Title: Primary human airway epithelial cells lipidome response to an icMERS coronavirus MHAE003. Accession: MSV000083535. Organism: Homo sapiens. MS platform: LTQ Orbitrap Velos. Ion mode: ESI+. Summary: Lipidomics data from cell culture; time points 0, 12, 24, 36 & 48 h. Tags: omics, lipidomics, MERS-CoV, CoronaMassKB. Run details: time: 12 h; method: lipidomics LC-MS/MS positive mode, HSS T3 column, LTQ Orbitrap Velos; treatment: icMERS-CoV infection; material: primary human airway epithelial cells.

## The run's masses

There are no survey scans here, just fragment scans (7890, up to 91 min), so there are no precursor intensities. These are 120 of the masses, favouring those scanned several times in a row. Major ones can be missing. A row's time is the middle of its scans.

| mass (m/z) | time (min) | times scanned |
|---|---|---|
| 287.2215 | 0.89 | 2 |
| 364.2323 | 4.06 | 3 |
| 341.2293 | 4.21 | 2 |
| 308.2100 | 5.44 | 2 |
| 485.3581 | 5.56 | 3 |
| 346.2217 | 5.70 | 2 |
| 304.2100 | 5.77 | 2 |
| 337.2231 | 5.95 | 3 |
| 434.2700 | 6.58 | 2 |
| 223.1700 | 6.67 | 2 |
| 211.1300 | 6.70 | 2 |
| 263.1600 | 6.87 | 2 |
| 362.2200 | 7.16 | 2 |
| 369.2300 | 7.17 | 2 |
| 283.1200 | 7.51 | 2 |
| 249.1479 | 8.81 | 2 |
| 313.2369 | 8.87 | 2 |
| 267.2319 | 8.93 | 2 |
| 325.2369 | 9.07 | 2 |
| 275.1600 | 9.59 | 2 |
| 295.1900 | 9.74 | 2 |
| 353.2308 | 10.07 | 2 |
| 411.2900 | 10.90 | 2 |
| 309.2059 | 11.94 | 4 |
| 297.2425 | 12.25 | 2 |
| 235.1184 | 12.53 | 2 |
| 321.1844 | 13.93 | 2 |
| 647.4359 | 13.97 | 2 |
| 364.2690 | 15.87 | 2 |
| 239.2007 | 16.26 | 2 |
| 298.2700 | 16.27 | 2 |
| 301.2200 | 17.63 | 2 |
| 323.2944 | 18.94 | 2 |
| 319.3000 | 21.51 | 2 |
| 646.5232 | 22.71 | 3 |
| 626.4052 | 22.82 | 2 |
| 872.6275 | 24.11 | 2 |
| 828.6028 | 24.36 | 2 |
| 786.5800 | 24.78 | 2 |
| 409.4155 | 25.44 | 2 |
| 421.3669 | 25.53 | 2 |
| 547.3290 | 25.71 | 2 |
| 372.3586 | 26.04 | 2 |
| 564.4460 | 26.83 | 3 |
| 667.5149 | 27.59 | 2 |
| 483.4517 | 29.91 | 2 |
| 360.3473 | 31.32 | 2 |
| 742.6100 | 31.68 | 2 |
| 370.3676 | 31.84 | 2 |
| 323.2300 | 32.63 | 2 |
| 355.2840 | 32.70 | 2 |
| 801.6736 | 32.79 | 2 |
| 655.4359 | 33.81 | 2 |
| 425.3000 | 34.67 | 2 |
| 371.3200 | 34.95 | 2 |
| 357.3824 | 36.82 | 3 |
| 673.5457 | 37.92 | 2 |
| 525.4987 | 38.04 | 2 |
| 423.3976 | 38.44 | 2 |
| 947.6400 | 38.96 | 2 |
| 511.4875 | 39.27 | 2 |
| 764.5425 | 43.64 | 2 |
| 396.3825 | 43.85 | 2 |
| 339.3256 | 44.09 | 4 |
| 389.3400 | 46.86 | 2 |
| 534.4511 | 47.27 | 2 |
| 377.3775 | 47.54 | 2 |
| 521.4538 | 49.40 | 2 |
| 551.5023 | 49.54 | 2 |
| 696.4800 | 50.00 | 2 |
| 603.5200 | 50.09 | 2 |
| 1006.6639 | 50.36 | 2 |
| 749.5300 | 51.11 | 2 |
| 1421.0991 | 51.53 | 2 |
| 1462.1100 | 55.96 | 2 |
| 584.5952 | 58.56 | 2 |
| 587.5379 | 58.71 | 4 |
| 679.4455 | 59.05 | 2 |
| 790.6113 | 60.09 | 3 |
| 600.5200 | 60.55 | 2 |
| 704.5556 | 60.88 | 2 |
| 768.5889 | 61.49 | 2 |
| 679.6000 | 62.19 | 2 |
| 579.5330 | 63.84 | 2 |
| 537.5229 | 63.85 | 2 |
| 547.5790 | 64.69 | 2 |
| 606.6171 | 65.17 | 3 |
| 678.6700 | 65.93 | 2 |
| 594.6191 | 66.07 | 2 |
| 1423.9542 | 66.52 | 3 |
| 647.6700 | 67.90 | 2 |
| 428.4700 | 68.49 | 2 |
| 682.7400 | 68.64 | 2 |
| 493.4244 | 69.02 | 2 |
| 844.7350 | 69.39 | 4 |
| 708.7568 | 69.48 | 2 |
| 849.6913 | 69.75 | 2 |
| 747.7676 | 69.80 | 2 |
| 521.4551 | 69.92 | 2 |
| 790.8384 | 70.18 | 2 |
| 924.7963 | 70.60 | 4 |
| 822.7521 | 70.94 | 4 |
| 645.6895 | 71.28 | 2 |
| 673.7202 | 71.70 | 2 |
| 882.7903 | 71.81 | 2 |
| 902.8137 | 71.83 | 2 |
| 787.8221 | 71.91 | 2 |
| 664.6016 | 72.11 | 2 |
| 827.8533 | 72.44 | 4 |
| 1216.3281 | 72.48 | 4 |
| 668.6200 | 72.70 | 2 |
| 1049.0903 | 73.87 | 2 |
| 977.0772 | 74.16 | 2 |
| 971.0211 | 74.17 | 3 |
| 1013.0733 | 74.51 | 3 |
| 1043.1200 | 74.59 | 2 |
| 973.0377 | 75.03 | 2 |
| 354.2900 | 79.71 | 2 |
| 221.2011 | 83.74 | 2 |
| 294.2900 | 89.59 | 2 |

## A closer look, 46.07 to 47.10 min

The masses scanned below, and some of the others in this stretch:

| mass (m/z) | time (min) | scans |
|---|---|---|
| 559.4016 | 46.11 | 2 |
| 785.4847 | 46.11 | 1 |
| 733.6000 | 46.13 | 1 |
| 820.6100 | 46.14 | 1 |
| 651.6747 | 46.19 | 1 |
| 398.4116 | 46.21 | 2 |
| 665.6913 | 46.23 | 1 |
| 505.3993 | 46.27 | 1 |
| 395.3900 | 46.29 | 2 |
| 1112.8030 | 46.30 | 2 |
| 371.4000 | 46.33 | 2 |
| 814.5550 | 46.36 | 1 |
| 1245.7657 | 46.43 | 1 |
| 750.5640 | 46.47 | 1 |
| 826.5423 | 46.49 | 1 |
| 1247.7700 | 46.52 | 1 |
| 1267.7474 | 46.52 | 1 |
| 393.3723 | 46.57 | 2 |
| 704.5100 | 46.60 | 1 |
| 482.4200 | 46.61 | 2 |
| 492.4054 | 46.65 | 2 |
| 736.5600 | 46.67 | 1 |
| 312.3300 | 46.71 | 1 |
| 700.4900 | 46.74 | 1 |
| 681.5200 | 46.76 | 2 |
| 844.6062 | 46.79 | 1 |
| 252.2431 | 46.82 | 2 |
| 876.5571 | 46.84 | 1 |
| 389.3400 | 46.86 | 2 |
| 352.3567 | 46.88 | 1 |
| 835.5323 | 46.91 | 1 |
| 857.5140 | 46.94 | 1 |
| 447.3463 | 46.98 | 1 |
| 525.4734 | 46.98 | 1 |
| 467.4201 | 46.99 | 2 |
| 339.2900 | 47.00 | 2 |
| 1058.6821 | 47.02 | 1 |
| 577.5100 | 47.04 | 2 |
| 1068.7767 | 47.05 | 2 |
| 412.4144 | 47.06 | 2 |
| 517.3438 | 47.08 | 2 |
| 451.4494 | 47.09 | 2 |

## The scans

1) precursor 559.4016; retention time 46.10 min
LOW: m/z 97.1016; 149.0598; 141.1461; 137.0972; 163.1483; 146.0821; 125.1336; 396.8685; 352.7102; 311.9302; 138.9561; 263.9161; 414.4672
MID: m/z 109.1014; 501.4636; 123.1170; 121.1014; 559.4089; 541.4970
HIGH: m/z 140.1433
Low-mass fragments fit 163.1483 C12H19+, 146.0821 C6H12NO3+, 140.1433 C9H18N+, 123.1170 C9H15+, 121.1014 C9H13+, 109.1014 C8H13+, 97.1016 C7H13+. No confident formula. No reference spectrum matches.

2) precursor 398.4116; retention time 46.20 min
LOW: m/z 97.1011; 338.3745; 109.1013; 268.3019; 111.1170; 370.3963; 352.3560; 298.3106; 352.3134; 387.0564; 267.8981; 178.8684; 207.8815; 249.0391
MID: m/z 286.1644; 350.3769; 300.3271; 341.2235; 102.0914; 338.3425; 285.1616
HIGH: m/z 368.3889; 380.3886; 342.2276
Low-mass fragments fit 111.1170 C8H15+, 109.1013 C8H13+, 102.0914 C5H12NO+, 97.1011 C7H13+. No confident formula. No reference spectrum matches.

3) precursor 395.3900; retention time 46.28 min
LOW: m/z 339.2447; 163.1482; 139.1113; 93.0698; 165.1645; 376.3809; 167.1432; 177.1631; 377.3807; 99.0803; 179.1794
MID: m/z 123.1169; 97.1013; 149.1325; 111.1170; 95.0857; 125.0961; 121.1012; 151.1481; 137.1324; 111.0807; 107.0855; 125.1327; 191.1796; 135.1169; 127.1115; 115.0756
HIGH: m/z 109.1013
Ion C26H51O2+, likely [M+H]+ of C26H50O2; structure open. Confidence 0.77.
Peaks:
- m/z 93.0698 C7H9+
- m/z 95.0857 C7H11+
- m/z 97.1013 C7H13+
- m/z 99.0803 C6H11O+
- m/z 107.0855 C8H11+
- m/z 109.1013 C8H13+
- m/z 111.0807 C7H11O+
- m/z 111.1170 C8H15+
- m/z 115.0756 C6H11O2+
- m/z 121.1012 C9H13+
- m/z 123.1169 C9H15+
- m/z 125.0961 C8H13O+
- m/z 125.1327 C9H17+
- m/z 127.1115 C8H15O+
- m/z 135.1169 C10H15+
- m/z 137.1324 C10H17+
- m/z 139.1113 C9H15O+
- m/z 149.1325 C11H17+
- m/z 151.1481 C11H19+
- m/z 163.1482 C12H19+
- m/z 165.1645 C12H21+
- m/z 167.1432 C11H19O+
- m/z 177.1631 C13H21+
- m/z 179.1794 C13H23+
- m/z 191.1796 C14H23+

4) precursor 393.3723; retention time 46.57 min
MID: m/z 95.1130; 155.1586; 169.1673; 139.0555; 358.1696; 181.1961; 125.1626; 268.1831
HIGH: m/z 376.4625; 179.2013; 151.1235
Tentative composition C26H49O2+. This scan alone may not settle the call. Some main peaks are unassigned, so the spectrum may be mixed.

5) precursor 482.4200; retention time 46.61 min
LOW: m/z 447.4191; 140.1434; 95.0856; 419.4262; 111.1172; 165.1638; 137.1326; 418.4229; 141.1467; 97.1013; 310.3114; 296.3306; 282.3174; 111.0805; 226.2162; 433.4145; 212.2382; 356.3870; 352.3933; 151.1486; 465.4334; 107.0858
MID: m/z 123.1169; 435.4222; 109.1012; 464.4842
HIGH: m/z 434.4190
Losses from the precursor: CH4S to 434.4190. Low-mass fragments fit 165.1638 C12H21+, 140.1434 C9H18N+, 137.1326 C10H17+, 123.1169 C9H15+, 111.1172 C8H15+, 109.1012 C8H13+, 95.0856 C7H11+. No confident formula. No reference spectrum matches.

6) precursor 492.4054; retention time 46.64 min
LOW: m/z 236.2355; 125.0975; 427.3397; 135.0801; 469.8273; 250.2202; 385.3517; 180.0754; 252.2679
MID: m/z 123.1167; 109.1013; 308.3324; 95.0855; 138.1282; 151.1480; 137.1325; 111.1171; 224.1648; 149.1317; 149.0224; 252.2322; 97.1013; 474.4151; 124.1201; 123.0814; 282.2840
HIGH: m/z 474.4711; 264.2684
Tentative composition C30H54NO4+. This scan alone may not settle the call. Confidence 0.68.
Peaks:
- m/z 95.0855 C7H11+
- m/z 97.1013 C7H13+
- m/z 109.1013 C8H13+
- m/z 111.1171 C8H15+
- m/z 123.0814 C8H11O+
- m/z 123.1167 C9H15+
- m/z 135.0801 C9H11O+
- m/z 137.1325 C10H17+
- m/z 138.1282 C9H16N+
- m/z 149.1317 C11H17+
- m/z 151.1480 C11H19+
- m/z 224.1648 C13H22NO2+
- m/z 252.2322 C16H30NO+
- m/z 252.2679 C17H34N+
- m/z 264.2684 C18H34N+
- m/z 308.3324 C21H42N+ (C9H12O4 lost)

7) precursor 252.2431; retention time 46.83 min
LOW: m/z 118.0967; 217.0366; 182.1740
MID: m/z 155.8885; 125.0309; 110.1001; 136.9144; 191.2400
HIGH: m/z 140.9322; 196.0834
Ion formula C15H30N3+; adduct and structure open. This scan alone may not settle the call. Some main peaks are unassigned, so the spectrum may be mixed.

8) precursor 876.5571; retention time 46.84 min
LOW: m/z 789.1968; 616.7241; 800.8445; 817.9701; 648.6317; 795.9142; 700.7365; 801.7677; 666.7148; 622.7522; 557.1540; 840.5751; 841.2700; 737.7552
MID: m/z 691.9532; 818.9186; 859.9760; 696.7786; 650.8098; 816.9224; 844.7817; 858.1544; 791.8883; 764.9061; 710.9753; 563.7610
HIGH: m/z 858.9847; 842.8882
Tentative composition C50H79NNaO10+. This ion alone may not settle the call. Some main peaks are unassigned, so the spectrum may be mixed.

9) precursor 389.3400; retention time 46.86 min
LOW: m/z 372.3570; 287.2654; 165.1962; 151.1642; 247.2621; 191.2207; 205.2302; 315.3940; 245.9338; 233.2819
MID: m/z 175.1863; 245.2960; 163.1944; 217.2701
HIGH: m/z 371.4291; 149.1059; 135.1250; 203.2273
Tentative composition C26H45O2+. This scan alone may not settle the call. Some main peaks are unassigned, so the spectrum may be mixed.

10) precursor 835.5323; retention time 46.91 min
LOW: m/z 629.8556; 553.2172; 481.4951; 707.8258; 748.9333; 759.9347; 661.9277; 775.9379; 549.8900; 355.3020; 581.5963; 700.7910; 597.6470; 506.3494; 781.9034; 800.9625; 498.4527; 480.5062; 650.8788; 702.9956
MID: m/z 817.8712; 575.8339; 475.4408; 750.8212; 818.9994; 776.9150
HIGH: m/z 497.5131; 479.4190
Tentative composition C48H76NaO10+. This scan alone may not settle the call.

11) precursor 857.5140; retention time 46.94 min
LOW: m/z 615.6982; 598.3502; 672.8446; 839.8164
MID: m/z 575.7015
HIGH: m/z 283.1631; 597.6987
Tentative composition C43H79NaO13P+. This scan alone may not settle the call. Some main peaks are unassigned, so the spectrum may be mixed.

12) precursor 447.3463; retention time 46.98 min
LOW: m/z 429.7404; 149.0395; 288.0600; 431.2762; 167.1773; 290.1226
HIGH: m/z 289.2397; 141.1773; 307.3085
Tentative composition C28H47O4+. This scan alone may not settle the call. Some main peaks are unassigned, so the spectrum may be mixed.

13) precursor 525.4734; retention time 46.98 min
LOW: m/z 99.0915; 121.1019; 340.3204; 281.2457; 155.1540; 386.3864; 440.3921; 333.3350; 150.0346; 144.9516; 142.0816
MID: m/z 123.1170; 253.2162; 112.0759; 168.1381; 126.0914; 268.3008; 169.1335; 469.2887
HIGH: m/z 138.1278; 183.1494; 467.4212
Low-mass fragments fit 155.1540 C9H19N2+, 138.1278 C9H16N+, 126.0914 C7H12NO+, 123.1170 C9H15+, 121.1019 C9H13+, 112.0759 C6H10NO+, 99.0915 C5H11N2+. Tentative formulas, best first: C30H61N4O3+ 0.21. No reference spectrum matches.

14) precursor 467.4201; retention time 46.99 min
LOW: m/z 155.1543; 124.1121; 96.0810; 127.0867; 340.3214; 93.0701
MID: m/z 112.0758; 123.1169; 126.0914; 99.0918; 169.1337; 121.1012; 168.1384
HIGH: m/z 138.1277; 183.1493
Ion C28H55N2O3+, likely [M+H]+ of C28H54N2O3; structure open. Confidence 0.86.
Peaks:
- m/z 96.0810 C6H10N+
- m/z 99.0918 C5H11N2+
- m/z 112.0758 C6H10NO+
- m/z 121.1012 C9H13+
- m/z 123.1169 C9H15+
- m/z 124.1121 C8H14N+
- m/z 126.0914 C7H12NO+
- m/z 138.1277 C9H16N+
- m/z 155.1543 C9H19N2+
- m/z 168.1384 C10H18NO+
- m/z 169.1337 C9H17N2O+
- m/z 183.1493 C10H19N2O+

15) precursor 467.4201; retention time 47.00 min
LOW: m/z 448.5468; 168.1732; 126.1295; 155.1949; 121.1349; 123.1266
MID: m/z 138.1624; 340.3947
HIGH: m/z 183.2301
Ion formula C28H55N2O3+; adduct and structure open. This scan alone may not settle the call. Some main peaks are unassigned, so the spectrum may be mixed.

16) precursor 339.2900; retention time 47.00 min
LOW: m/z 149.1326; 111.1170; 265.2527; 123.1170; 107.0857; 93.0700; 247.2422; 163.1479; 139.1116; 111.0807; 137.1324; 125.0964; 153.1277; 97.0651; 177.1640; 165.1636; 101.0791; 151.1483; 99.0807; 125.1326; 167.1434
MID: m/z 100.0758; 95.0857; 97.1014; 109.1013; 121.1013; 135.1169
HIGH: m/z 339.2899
Ion formula C21H39O3+; adduct and structure open. Confidence 1.00.
Peaks:
- m/z 93.0700 C7H9+
- m/z 95.0857 C7H11+
- m/z 97.0651 C6H9O+
- m/z 97.1014 C7H13+
- m/z 99.0807 C6H11O+
- m/z 107.0857 C8H11+
- m/z 109.1013 C8H13+
- m/z 111.0807 C7H11O+
- m/z 111.1170 C8H15+
- m/z 121.1013 C9H13+
- m/z 123.1170 C9H15+
- m/z 125.0964 C8H13O+
- m/z 125.1326 C9H17+
- m/z 135.1169 C10H15+
- m/z 137.1324 C10H17+
- m/z 139.1116 C9H15O+
- m/z 149.1326 C11H17+ (C10H22O3 lost)
- m/z 151.1483 C11H19+ (C10H20O3 lost)
- m/z 153.1277 C10H17O+ (C11H22O2 lost)
- m/z 163.1479 C12H19+ (C9H20O3 lost)
- m/z 165.1636 C12H21+ (C9H18O3 lost)
- m/z 167.1434 C11H19O+ (C10H20O2 lost)
- m/z 177.1640 C13H21+ (C8H18O3 lost)
- m/z 247.2422 C18H31+ (C3H8O3 lost)
- m/z 265.2527 C18H33O+ (C3H6O2 lost)
- m/z 339.2899 precursor

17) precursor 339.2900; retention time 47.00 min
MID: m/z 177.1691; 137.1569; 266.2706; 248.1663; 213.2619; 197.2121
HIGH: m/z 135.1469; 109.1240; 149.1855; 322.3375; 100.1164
Ion formula C21H39O3+; adduct and structure open. This scan alone may not settle the call. Some main peaks are unassigned, so the spectrum may be mixed.

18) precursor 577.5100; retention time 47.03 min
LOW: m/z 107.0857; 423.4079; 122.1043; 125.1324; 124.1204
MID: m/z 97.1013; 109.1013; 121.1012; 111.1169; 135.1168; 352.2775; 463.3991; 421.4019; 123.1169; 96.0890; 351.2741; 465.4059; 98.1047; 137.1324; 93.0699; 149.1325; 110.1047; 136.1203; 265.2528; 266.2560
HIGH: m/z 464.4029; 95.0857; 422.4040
Low-mass fragments fit 149.1325 C11H17+, 137.1324 C10H17+, 135.1168 C10H15+, 125.1324 C9H17+, 123.1169 C9H15+, 121.1012 C9H13+, 111.1169 C8H15+, 109.1013 C8H13+, 107.0857 C8H11+, 97.1013 C7H13+, 95.0857 C7H11+, 93.0699 C7H9+. No confident formula. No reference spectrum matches.

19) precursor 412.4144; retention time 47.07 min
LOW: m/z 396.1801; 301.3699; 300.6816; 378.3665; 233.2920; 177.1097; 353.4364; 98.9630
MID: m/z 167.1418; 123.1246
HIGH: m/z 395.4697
Tentative composition C26H54NO2+. Some main peaks are unassigned, so the spectrum may be mixed.

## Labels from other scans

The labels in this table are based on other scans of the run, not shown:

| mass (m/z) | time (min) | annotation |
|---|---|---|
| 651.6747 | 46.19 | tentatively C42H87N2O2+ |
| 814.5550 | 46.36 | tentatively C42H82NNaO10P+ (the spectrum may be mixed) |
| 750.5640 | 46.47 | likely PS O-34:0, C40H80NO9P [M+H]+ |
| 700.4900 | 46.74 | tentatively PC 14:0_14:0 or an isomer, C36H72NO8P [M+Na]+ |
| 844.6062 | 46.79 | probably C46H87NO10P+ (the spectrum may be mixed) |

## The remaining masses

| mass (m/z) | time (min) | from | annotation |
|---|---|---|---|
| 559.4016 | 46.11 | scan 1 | unlabelled |
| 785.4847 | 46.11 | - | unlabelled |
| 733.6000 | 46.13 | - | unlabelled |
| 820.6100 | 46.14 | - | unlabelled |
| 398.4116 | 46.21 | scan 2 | unlabelled |
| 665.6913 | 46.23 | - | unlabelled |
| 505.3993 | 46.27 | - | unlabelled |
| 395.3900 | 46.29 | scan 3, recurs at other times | probably C26H50O2 [M+H]+ (perhaps background, or a peak's tail) |
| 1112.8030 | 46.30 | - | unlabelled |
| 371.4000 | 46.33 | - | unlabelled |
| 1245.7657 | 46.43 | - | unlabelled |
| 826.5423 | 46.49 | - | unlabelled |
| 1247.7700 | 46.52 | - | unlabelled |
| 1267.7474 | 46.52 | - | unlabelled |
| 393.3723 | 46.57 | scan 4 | tentatively C26H49O2+ (the spectrum may be mixed) |
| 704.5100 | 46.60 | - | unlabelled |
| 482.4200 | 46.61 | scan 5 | unlabelled |
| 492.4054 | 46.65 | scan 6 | tentatively C30H54NO4+ |
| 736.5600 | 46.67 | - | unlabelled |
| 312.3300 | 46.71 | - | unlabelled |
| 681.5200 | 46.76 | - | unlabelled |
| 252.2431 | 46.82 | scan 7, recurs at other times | probably C15H30N3+ (the spectrum may be mixed) (perhaps background, or a peak's tail) |
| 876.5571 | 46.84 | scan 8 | tentatively C50H79NNaO10+ (the spectrum may be mixed) |
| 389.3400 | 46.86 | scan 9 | tentatively C26H45O2+ (the spectrum may be mixed) |
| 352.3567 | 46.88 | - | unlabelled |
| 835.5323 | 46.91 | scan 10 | tentatively C48H76NaO10+ |
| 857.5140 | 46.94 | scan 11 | tentatively C43H79NaO13P+ (the spectrum may be mixed) |
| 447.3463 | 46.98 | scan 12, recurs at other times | tentatively C28H47O4+ (the spectrum may be mixed) (perhaps background, or a peak's tail) |
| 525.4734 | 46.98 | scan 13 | unlabelled |
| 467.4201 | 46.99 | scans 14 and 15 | probably C28H54N2O3 [M+H]+ |
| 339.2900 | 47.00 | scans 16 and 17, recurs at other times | C21H39O3+ (perhaps background, or a peak's tail) |
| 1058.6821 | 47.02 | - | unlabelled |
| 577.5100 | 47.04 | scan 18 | unlabelled |
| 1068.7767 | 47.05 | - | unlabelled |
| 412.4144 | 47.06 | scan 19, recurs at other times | tentatively C26H54NO2+ (the spectrum may be mixed) (perhaps background, or a peak's tail) |
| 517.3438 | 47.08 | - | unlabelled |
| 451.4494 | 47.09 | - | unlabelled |